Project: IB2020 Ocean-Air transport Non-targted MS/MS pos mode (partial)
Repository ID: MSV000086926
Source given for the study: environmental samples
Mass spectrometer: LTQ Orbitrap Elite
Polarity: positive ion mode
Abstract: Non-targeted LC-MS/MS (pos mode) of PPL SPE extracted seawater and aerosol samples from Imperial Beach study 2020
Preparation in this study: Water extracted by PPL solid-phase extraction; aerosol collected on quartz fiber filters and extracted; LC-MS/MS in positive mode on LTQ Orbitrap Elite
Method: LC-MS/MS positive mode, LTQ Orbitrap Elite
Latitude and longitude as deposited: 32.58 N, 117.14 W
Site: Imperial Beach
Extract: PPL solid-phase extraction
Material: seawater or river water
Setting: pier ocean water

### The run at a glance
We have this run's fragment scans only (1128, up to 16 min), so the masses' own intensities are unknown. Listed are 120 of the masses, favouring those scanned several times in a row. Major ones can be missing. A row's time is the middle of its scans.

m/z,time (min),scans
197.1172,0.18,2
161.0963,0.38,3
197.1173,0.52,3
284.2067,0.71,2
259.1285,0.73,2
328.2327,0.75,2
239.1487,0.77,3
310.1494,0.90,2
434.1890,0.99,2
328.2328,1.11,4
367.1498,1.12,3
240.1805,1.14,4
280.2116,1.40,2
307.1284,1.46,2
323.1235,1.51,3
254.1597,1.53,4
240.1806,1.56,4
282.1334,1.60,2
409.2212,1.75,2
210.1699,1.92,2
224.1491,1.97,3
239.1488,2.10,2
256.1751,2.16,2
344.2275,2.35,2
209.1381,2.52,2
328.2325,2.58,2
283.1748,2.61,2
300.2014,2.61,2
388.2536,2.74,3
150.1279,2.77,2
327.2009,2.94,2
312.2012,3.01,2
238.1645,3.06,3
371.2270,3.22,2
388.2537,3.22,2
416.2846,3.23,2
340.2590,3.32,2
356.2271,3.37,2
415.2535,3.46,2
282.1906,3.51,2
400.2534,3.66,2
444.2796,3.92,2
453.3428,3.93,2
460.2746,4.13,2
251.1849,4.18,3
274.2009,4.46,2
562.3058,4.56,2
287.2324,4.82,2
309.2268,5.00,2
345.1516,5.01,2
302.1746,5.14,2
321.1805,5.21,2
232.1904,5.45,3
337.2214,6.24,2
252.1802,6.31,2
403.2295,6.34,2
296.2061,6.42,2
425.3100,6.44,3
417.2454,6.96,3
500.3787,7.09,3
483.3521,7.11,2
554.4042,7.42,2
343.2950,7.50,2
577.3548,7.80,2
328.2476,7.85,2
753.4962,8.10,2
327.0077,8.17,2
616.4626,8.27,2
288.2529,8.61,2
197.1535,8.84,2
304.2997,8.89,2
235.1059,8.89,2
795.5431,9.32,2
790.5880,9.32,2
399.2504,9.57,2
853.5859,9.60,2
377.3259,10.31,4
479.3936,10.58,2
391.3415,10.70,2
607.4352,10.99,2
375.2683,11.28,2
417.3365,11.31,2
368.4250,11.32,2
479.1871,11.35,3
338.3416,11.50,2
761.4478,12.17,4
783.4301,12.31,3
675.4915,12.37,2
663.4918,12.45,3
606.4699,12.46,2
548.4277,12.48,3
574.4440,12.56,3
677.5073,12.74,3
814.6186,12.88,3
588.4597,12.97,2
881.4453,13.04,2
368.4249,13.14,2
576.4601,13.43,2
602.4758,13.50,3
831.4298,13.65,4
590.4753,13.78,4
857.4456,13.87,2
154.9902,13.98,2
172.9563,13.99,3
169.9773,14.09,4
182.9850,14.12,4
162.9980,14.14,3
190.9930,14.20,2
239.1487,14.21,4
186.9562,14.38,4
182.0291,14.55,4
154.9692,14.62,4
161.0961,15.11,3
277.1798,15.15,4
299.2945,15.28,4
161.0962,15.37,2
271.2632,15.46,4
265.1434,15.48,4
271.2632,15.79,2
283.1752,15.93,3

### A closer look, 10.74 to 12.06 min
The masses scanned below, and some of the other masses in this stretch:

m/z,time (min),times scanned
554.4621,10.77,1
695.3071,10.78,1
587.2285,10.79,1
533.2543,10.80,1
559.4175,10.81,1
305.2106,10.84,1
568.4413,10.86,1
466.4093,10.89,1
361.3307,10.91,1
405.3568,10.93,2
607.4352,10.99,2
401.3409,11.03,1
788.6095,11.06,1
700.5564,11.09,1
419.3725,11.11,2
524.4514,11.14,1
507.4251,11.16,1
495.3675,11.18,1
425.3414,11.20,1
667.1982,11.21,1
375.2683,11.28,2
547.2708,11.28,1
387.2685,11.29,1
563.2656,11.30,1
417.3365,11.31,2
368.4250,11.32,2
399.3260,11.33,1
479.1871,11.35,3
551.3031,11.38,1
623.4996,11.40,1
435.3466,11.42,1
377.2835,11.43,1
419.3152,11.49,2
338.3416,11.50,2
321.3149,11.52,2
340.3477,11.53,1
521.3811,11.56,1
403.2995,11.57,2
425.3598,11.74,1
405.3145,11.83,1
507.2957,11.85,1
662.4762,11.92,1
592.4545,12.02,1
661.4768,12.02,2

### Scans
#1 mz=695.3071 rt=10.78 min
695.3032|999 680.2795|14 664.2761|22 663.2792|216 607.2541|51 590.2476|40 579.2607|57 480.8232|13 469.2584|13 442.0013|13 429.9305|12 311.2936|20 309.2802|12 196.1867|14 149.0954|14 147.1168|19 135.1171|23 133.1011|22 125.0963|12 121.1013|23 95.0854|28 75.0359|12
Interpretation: Best ion formula, uncertain: C39H43N4O8+. Confidence 0.56.
Peaks: 695.3032: precursor | 663.2792: C38H39N4O7+ loss of CH4O | 590.2476: C32H36N3O8+ | 579.2607: C36H37NO6+• | 469.2584: C29H33N4O2+ | 149.0954: C10H13O+ | 147.1168: C11H15+ | 135.1171: C10H15+ | 133.1011: C10H13+ | 125.0963: C8H13O+ | 121.1013: C9H13+ | 95.0854: C7H11+

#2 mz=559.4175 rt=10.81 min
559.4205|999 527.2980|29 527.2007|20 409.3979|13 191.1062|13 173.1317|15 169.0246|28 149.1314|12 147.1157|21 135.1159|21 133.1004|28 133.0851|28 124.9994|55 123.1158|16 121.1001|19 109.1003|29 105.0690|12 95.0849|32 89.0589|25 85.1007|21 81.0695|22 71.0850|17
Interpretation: Low-mass fragments fit 173.1317 C13H17+, 149.1314 C11H17+, 147.1157 C11H15+, 135.1159 C10H15+, 133.1004 C10H13+, 133.0851 C6H13O3+, 123.1158 C9H15+, 109.1003 C8H13+, 105.0690 C8H9+, 95.0849 C7H11+, 89.0589 C4H9O2+, 85.1007 C6H13+, 81.0695 C6H9+, 71.0850 C5H11+. Commonly read as 133.0851 (polyethylene glycol unit), 89.0589 (polyethylene glycol unit), though other structures fit. No confident formula. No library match.

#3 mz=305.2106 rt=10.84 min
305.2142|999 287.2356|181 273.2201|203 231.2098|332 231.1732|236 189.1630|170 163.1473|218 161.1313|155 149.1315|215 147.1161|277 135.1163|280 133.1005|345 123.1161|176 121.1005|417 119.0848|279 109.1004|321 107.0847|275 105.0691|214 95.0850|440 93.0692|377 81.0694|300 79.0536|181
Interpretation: Best ion formula, uncertain: C19H29O3+. This spectrum alone may not be enough to confirm it. Confidence 0.69.
Peaks: 231.2098: C17H27+ loss of C2H2O3 | 231.1732: C16H23O+ loss of C3H6O2 | 189.1630: C14H21+ | 163.1473: C12H19+ | 161.1313: C12H17+ | 149.1315: C11H17+ | 147.1161: C11H15+ | 135.1163: C10H15+ | 133.1005: C10H13+ | 123.1161: C9H15+ | 121.1005: C9H13+ | 119.0848: C9H11+ | 109.1004: C8H13+ | 107.0847: C8H11+ | 105.0691: C8H9+ | 95.0850: C7H11+ | 93.0692: C7H9+ | 81.0694: C6H9+ | 79.0536: C6H7+

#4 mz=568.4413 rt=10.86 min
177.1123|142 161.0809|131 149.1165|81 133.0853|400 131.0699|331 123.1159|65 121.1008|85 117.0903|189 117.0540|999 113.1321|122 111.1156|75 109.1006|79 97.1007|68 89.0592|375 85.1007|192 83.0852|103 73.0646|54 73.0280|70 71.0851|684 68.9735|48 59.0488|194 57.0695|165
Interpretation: C29H62NO9+; most likely C29H58O9 as [M+NH4]+. No structure assigned. Confidence 0.98.
Peaks: 177.1123: C8H17O4+ | 161.0809: C7H13O4+ | 149.1165: C7H17O3+ | 133.0853: C6H13O3+ | 131.0699: C6H11O3+ | 123.1159: C9H15+ | 121.1008: C9H13+ | 117.0903: C6H13O2+ | 117.0540: C5H9O3+ | 113.1321: C8H17+ | 111.1156: C8H15+ | 109.1006: C8H13+ | 97.1007: C7H13+ | 89.0592: C4H9O2+ | 85.1007: C6H13+ | 83.0852: C6H11+ | 73.0646: C4H9O+ | 73.0280: C3H5O2+ | 71.0851: C5H11+ | 59.0488: C3H7O+ | 57.0695: C4H9+

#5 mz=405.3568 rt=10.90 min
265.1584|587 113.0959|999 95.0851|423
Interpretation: Tentatively 2-[2-[2-(2-pentadecoxyethoxy)ethoxy]ethoxy]ethanol, CCCCCCCCCCCCCCCOCCOCCOCCOCCO or a related isomer (C23H48O5, [M+H]+). This scan alone may not settle the call. Confidence 0.64.
Peaks: 113.0959: C7H13O+ | 95.0851: C7H11+

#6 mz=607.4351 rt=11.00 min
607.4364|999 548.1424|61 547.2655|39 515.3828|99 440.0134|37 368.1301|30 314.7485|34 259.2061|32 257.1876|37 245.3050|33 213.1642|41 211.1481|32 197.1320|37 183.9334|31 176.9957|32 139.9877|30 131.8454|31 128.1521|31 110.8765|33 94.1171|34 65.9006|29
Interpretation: Best ion formula, uncertain: C39H59O5+. This scan alone may not settle the call.

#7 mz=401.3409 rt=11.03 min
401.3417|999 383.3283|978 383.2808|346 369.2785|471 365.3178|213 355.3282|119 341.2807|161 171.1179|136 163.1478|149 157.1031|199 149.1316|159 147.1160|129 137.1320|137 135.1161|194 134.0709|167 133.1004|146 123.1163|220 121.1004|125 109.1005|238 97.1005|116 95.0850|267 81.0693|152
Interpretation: Best ion formula, uncertain: C27H45O2+. This spectrum alone may not be enough to confirm it. Confidence 0.80.
Peaks: 401.3417: precursor | 383.3283: C27H43O+ loss of H2O | 365.3178: C27H41+ loss of 2 H2O | 163.1478: C12H19+ | 149.1316: C11H17+ | 147.1160: C11H15+ | 137.1320: C10H17+ | 135.1161: C10H15+ | 133.1004: C10H13+ | 123.1163: C9H15+ | 121.1004: C9H13+ | 109.1005: C8H13+ | 97.1005: C7H13+ | 95.0850: C7H11+ | 81.0693: C6H9+

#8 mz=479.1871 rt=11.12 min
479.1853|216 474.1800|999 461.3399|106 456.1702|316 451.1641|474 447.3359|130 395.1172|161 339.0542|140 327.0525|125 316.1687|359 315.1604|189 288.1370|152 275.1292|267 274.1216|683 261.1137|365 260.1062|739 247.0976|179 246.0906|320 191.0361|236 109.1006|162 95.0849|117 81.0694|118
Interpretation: Low-mass fragments fit 109.1006 C8H13+, 95.0849 C7H11+, 81.0694 C6H9+. No confident formula. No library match.

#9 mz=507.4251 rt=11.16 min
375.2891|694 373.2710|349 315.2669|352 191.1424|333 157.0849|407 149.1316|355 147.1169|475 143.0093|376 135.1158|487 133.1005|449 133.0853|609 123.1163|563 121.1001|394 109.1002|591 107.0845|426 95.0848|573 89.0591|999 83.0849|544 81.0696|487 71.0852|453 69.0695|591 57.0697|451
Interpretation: C28H59O7+; most likely C28H58O7 as [M+H]+. No structure assigned. This scan alone may not settle the call. Confidence 0.90.
Peaks: 191.1424: C13H19O+ | 157.0849: C8H13O3+ | 149.1316: C11H17+ | 147.1169: C11H15+ | 135.1158: C10H15+ | 133.1005: C10H13+ | 123.1163: C9H15+ | 121.1001: C9H13+ | 109.1002: C8H13+ | 107.0845: C8H11+ | 95.0848: C7H11+ | 83.0849: C6H11+ | 81.0696: C6H9+ | 71.0852: C5H11+ | 69.0695: C5H9+ | 57.0697: C4H9+
Ranked candidates for C28H58O7 [M+H]+: 22% CCCCCCCCCCCCCCCCOCCOCCOCCOCCOCCOCCO | 78% not listed

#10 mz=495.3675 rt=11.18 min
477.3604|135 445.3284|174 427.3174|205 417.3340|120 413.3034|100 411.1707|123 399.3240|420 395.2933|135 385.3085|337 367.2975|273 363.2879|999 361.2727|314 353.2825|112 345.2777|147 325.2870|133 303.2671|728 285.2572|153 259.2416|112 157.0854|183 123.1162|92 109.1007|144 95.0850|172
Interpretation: C29H51O6+; most likely C29H50O6 as [M+H]+. No structure assigned. Confidence 0.94.
Peaks: 445.3284: C28H45O4+ | 417.3340: C27H45O3+ loss of C2H6O3 | 413.3034: C27H41O3+ | 399.3240: C27H43O2+ | 395.2933: C27H39O2+ | 385.3085: C26H41O2+ | 367.2975: C26H39O+ | 363.2879: C23H39O3+ | 361.2727: C23H37O3+ | 345.2777: C23H37O2+ | 303.2671: C21H35O+ | 285.2572: C21H33+ | 259.2416: C19H31+ | 157.0854: C8H13O3+ | 123.1162: C9H15+ | 109.1007: C8H13+ | 95.0850: C7H11+

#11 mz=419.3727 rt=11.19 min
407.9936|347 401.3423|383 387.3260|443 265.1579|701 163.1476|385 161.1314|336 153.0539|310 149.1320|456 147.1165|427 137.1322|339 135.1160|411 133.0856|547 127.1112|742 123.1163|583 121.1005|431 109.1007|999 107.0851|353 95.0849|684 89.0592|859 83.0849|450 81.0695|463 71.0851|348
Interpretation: C24H51O5+; most likely C24H50O5 as [M+H]+. No structure assigned. Confidence 0.90.
Peaks: 163.1476: C12H19+ | 161.1314: C12H17+ | 149.1320: C11H17+ | 147.1165: C11H15+ | 137.1322: C10H17+ | 135.1160: C10H15+ | 127.1112: C8H15O+ | 123.1163: C9H15+ | 121.1005: C9H13+ | 109.1007: C8H13+ | 107.0851: C8H11+ | 95.0849: C7H11+ | 83.0849: C6H11+ | 81.0695: C6H9+ | 71.0851: C5H11+
Ranked candidates for C24H50O5 [M+H]+: 38% 2-[2-[2-(2-hexadecoxyethoxy)ethoxy]ethoxy]ethanol, CCCCCCCCCCCCCCCCOCCOCCOCCOCCO | 62% not listed

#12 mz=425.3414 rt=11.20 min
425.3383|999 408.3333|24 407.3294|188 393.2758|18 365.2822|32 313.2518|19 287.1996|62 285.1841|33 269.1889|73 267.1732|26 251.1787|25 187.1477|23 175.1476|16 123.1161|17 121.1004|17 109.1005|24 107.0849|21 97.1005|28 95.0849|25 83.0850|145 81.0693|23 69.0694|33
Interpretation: Ion formula C29H45O2+; adduct and structure open. Confidence 1.00.
Peaks: 425.3383: precursor | 407.3294: C29H43O+ loss of H2O | 365.2822: C26H37O+ loss of C3H8O | 313.2518: C22H33O+ | 287.1996: C19H27O2+ | 285.1841: C19H25O2+ | 269.1889: C19H25O+ | 267.1732: C19H23O+ | 251.1787: C19H23+ | 187.1477: C14H19+ | 175.1476: C13H19+ | 123.1161: C9H15+ | 121.1004: C9H13+ | 109.1005: C8H13+ | 107.0849: C8H11+ | 97.1005: C7H13+ | 95.0849: C7H11+ | 83.0850: C6H11+ | 81.0693: C6H9+ | 69.0694: C5H9+

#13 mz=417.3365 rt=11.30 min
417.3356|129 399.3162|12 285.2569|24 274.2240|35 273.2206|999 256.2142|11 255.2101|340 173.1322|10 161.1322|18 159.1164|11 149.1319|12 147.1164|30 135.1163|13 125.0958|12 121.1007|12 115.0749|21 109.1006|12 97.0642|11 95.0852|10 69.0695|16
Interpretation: Tigogenin, C27H44O3, [M+H]+, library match (level 2). SMILES CC1CCC2(OC1)OC1CC3C4CCC5CC(O)CCC5(C)C4CCC3(C)C1C2C.
Peaks: 417.3356: precursor | 285.2569: C21H33+ | 273.2206: C19H29O+ | 255.2101: C19H27+ | 173.1322: C13H17+ | 161.1322: C12H17+ | 159.1164: C12H15+ | 147.1164: C11H15+ | 135.1163: C10H15+ | 125.0958: C8H13O+ | 121.1007: C9H13+ | 115.0749: C6H11O2+ | 109.1006: C8H13+ | 97.0642: C6H9O+ | 95.0852: C7H11+ | 69.0695: C5H9+

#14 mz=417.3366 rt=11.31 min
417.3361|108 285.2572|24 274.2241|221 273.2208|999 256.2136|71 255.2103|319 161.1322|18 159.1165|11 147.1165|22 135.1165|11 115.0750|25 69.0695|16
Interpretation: Tentative: Tigogenin (C27H44O3, [M+H]+), CC1CCC2(OC1)OC1CC3C4CCC5CC(O)CCC5(C)C4CCC3(C)C1C2C, or a close isomer.
Peaks: 417.3361: precursor | 285.2572: C21H33+ | 273.2208: C19H29O+ | 255.2103: C19H27+ | 161.1322: C12H17+ | 159.1165: C12H15+ | 147.1165: C11H15+ | 135.1165: C10H15+ | 115.0750: C6H11O2+ | 69.0695: C5H9+

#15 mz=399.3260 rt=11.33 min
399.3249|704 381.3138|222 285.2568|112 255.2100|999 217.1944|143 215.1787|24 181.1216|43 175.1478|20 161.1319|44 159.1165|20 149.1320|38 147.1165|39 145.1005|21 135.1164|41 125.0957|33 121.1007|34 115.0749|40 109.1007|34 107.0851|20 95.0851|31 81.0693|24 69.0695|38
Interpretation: C27H43O2+; most likely C27H42O2 as [M+H]+. No structure assigned. Confidence 0.80. Class: Prenol lipids.
Peaks: 399.3249: precursor | 381.3138: C27H41O+ loss of H2O | 285.2568: C21H33+ | 255.2100: C19H27+ | 217.1944: C16H25+ | 181.1216: C11H17O2+ | 161.1319: C12H17+ | 135.1164: C10H15+

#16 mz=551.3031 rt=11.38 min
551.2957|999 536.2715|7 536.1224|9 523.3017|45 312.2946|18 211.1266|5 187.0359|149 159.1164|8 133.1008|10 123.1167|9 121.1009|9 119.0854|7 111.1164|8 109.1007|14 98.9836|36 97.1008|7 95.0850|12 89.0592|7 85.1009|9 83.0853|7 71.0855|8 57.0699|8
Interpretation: Low-mass fragments fit 159.1164 C12H15+, 133.1008 C10H13+, 123.1167 C9H15+, 121.1009 C9H13+, 111.1164 C8H15+, 109.1007 C8H13+, 95.0850 C7H11+, 85.1009 C6H13+, 71.0855 C5H11+, 57.0699 C4H9+. No confident formula. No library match.

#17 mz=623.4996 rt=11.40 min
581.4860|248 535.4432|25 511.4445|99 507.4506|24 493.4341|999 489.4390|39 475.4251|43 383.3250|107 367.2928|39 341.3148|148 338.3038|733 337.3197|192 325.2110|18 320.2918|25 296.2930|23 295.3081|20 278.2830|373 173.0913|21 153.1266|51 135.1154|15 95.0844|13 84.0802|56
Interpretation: Best ion formula, uncertain: C36H67N2O6+. Confidence 0.51.
Peaks: 581.4860: C34H65N2O5+ loss of C2H2O | 511.4445: C30H59N2O4+ | 493.4341: C30H57N2O3+ | 475.4251: C30H55N2O2+ | 383.3250: C22H43N2O3+ | 341.3148: C20H41N2O2+ | 338.3038: C21H40NO2+ | 337.3197: C21H41N2O+ | 278.2830: C19H36N+ | 153.1266: C10H17O+ | 84.0802: C5H10N+

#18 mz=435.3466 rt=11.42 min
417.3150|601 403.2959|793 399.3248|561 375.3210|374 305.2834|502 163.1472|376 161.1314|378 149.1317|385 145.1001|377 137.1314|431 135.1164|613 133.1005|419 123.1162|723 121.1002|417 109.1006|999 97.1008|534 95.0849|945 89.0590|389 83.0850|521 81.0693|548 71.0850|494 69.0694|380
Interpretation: Best ion formula, uncertain: C27H47O4+. Confidence 0.89.
Peaks: 399.3248: C27H43O2+ loss of 2 H2O | 305.2834: C21H37O+ | 163.1472: C12H19+ | 161.1314: C12H17+ | 149.1317: C11H17+ | 145.1001: C11H13+ | 137.1314: C10H17+ | 135.1164: C10H15+ | 133.1005: C10H13+ | 123.1162: C9H15+ | 121.1002: C9H13+ | 109.1006: C8H13+ | 97.1008: C7H13+ | 95.0849: C7H11+ | 83.0850: C6H11+ | 81.0693: C6H9+ | 71.0850: C5H11+ | 69.0694: C5H9+

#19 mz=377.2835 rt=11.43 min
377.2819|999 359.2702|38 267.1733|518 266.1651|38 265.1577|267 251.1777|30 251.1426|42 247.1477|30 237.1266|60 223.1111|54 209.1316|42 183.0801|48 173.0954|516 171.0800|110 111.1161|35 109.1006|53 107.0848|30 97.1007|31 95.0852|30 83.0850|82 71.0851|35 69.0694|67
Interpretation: Ion formula C27H37O+; adduct and structure open. Confidence 1.00.
Peaks: 377.2819: precursor | 267.1733: C19H23O+ | 265.1577: C19H21O+ | 251.1777: C19H23+ | 251.1426: C18H19O+ | 247.1477: C19H19+ | 237.1266: C17H17O+ | 223.1111: C16H15O+ | 209.1316: C16H17+ | 183.0801: C13H11O+ | 173.0954: C12H13O+ | 171.0800: C12H11O+ | 111.1161: C8H15+ | 109.1006: C8H13+ | 107.0848: C8H11+ | 97.1007: C7H13+ | 95.0852: C7H11+ | 83.0850: C6H11+ | 71.0851: C5H11+ | 69.0694: C5H9+

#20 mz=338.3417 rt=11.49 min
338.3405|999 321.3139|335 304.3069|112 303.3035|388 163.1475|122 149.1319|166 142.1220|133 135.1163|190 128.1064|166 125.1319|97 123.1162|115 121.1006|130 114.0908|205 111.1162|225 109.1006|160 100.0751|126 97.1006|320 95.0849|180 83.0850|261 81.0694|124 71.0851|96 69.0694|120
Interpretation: [M+H]+ of FA 22:1 amide, C22H43NO; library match, given at the level the spectrum supports.
Peaks: 338.3405: precursor | 321.3139: C22H41O+ loss of NH3 | 303.3035: C22H39+ loss of H2O + NH3 | 163.1475: C12H19+ | 149.1319: C11H17+ | 142.1220: C8H16NO+ | 135.1163: C10H15+ | 128.1064: C7H14NO+ | 125.1319: C9H17+ | 123.1162: C9H15+ | 121.1006: C9H13+ | 114.0908: C6H12NO+ | 111.1162: C8H15+ | 109.1006: C8H13+ | 100.0751: C5H10NO+ | 97.1006: C7H13+ | 95.0849: C7H11+ | 83.0850: C6H11+ | 81.0694: C6H9+

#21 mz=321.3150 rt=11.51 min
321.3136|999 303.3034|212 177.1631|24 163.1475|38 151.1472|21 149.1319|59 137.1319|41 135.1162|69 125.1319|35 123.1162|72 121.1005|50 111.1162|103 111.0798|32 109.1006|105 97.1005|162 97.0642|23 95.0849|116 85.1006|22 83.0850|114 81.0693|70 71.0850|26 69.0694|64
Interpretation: Comes out with scan 20, and together they fit one molecule, C22H43NO, as [M+H]+ there and [M+H-NH3]+ here. The ion is then C22H41O+.
Peaks: 321.3136: precursor | 303.3034: C22H39+ loss of H2O | 177.1631: C13H21+ | 163.1475: C12H19+ | 151.1472: C11H19+ | 149.1319: C11H17+ | 137.1319: C10H17+ | 135.1162: C10H15+ | 125.1319: C9H17+ | 123.1162: C9H15+ | 121.1005: C9H13+ | 111.1162: C8H15+ | 111.0798: C7H11O+ | 109.1006: C8H13+ | 97.1005: C7H13+ | 97.0642: C6H9O+ | 95.0849: C7H11+ | 85.1006: C6H13+ | 83.0850: C6H11+ | 81.0693: C6H9+ | 71.0850: C5H11+ | 69.0694: C5H9+

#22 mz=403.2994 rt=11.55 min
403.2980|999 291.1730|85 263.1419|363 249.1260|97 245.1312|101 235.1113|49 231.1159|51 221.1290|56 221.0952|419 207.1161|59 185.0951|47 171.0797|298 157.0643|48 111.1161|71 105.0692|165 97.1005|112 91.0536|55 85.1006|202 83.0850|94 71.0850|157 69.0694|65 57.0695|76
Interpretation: The ion is best explained as C29H39O+.
Peaks: 403.2980: precursor | 291.1730: C21H23O+ | 263.1419: C19H19O+ | 249.1260: C18H17O+ | 245.1312: C19H17+ | 235.1113: C17H15O+ | 231.1159: C18H15+ | 221.0952: C16H13O+ | 207.1161: C16H15+ | 185.0951: C13H13O+ | 171.0797: C12H11O+ | 157.0643: C11H9O+ | 111.1161: C8H15+ | 105.0692: C8H9+ | 97.1005: C7H13+ | 91.0536: C7H7+ | 85.1006: C6H13+ | 83.0850: C6H11+ | 71.0850: C5H11+ | 69.0694: C5H9+ | 57.0695: C4H9+

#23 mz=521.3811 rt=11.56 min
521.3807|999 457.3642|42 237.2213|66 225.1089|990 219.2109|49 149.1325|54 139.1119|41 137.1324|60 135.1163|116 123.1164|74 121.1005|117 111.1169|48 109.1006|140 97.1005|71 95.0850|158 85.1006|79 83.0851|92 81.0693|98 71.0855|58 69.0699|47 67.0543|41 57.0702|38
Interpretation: Low-mass fragments fit 135.1163 C10H15+, 123.1164 C9H15+, 121.1005 C9H13+, 109.1006 C8H13+, 97.1005 C7H13+, 95.0850 C7H11+, 85.1006 C6H13+, 83.0851 C6H11+, 81.0693 C6H9+, 71.0855 C5H11+. Formula candidates: C29H54NaO6+ 0.11. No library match.

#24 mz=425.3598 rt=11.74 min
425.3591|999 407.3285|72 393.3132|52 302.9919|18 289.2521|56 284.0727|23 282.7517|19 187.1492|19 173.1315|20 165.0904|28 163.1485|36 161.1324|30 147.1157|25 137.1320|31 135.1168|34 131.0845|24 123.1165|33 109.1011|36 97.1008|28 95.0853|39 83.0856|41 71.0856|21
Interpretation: Low-mass fragments fit 173.1315 C13H17+, 165.0904 C10H13O2+, 147.1157 C11H15+, 137.1320 C10H17+, 131.0845 C10H11+, 123.1165 C9H15+, 109.1011 C8H13+, 97.1008 C7H13+, 95.0853 C7H11+, 83.0856 C6H11+, 71.0856 C5H11+. No confident formula. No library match.

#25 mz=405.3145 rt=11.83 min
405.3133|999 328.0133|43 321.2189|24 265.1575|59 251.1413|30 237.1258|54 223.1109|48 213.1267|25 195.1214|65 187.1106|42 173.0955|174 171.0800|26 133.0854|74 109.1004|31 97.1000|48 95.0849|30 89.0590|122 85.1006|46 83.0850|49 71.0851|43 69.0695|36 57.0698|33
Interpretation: Low-mass fragments fit 133.0854 C6H13O3+, 109.1004 C8H13+, 95.0849 C7H11+, 89.0590 C4H9O2+, 85.1006 C6H13+, 83.0850 C6H11+, 71.0851 C5H11+, 69.0695 C5H9+, 57.0698 C4H9+. Commonly read as 133.0854 (polyethylene glycol unit), 89.0590 (polyethylene glycol unit), though other structures fit. No confident formula. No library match.

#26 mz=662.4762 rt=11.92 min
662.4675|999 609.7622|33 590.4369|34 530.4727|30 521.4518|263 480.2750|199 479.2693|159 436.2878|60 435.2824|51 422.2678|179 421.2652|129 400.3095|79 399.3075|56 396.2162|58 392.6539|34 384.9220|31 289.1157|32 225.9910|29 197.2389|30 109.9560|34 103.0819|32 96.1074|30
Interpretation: PE 30:1, C35H68NO8P, [M+H]+; phosphatidylethanolamine by its class-specific fragments.

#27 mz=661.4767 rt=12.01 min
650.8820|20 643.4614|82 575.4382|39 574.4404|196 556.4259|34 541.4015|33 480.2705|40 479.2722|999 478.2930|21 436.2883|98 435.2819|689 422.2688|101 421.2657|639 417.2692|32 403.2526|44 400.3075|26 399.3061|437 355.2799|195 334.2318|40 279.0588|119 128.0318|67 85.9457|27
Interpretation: Best ion formula, uncertain: C36H66N2NaO7+. This scan alone may not settle the call. Confidence 0.65.
Peaks: 643.4614: C36H64N2NaO6+ loss of H2O | 574.4404: C33H61NNaO5+ loss of C3H5NO2 | 435.2819: C22H40N2NaO5+ | 421.2657: C21H38N2NaO5+ | 399.3061: C21H44NaO5+ | 355.2799: C19H40NaO4+ | 128.0318: C3H7NNaO3+
Ranked candidates for C36H66N2O7 [M+Na]+: 33% CC(C)CCCCCCCC=CCCC(=O)OC(CCCCCCCCCCC(C)C)CC(=O)NCC(=O)NC(CO)C(=O)O | 8% CCCCCC=CCCCCCCCC(=O)OC(CCCCCCCC)CCCCCCC(=O)NCC(=O)NC(CO)C(=O)O | 59% not listed

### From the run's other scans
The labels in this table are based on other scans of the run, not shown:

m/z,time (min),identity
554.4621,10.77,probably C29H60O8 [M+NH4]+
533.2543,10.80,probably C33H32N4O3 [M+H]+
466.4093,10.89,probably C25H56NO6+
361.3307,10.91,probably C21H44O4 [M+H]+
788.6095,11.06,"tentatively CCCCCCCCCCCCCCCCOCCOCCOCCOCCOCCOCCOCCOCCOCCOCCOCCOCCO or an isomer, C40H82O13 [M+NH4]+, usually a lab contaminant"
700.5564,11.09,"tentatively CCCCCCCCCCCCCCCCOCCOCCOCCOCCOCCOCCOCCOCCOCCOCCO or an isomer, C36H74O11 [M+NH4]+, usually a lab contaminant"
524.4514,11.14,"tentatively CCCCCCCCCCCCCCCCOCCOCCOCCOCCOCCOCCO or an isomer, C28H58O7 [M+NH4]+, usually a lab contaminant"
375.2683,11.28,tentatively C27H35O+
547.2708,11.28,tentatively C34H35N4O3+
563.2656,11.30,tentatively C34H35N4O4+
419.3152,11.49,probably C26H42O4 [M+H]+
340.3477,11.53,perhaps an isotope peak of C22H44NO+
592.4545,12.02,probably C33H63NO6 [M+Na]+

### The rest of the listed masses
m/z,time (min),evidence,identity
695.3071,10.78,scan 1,tentatively C39H43N4O8+
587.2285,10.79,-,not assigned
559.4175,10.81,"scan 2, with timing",probably [M+Na]+ of the molecule that gives 554.4621 (C29H60O8)
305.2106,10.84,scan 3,tentatively C19H29O3+
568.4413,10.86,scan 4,probably C29H58O9 [M+NH4]+
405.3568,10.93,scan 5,"tentatively 2-[2-[2-(2-pentadecoxyethoxy)ethoxy]ethoxy]ethanol or an isomer, C23H48O5 [M+H]+, usually a lab contaminant"
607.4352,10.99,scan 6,tentatively C39H59O5+
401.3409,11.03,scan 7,tentatively C27H45O2+
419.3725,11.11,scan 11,probably C24H50O5 [M+H]+
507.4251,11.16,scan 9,probably C28H58O7 [M+H]+
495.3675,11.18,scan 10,probably C29H50O6 [M+H]+
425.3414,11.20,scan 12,C29H45O2+
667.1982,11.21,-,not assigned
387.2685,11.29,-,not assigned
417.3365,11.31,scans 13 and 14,"putatively Tigogenin, C27H44O3 [M+H]+"
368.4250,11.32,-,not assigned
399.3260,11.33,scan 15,probably C27H42O2 [M+H]+
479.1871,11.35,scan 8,not assigned
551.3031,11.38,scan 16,not assigned
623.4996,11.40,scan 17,tentatively C36H67N2O6+
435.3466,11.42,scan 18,tentatively C27H47O4+
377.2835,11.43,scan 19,C27H37O+
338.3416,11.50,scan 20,"putatively FA 22:1 amide, C22H43NO [M+H]+, usually a lab contaminant"
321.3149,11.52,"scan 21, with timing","probably [M+H-NH3]+ of the molecule that gives 338.3416 (putatively FA 22:1 amide), usually a lab contaminant"
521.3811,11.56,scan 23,not assigned
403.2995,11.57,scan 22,C29H39O+
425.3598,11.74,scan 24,not assigned
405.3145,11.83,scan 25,not assigned
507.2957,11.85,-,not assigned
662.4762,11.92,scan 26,"PE 30:1, C35H68NO8P [M+H]+"
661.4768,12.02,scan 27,tentatively C36H66N2NaO7+

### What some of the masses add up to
- At 10.77 min, 2 masses probably come from one molecule, C29H60O8: 554.4621 [M+NH4]+ and 559.4175 [M+Na]+.
- At 11.50 min, 2 masses probably come from one molecule, putatively FA 22:1 amide (C22H43NO), usually a lab contaminant: 338.3416 [M+H]+ and 321.3149 [M+H-NH3]+.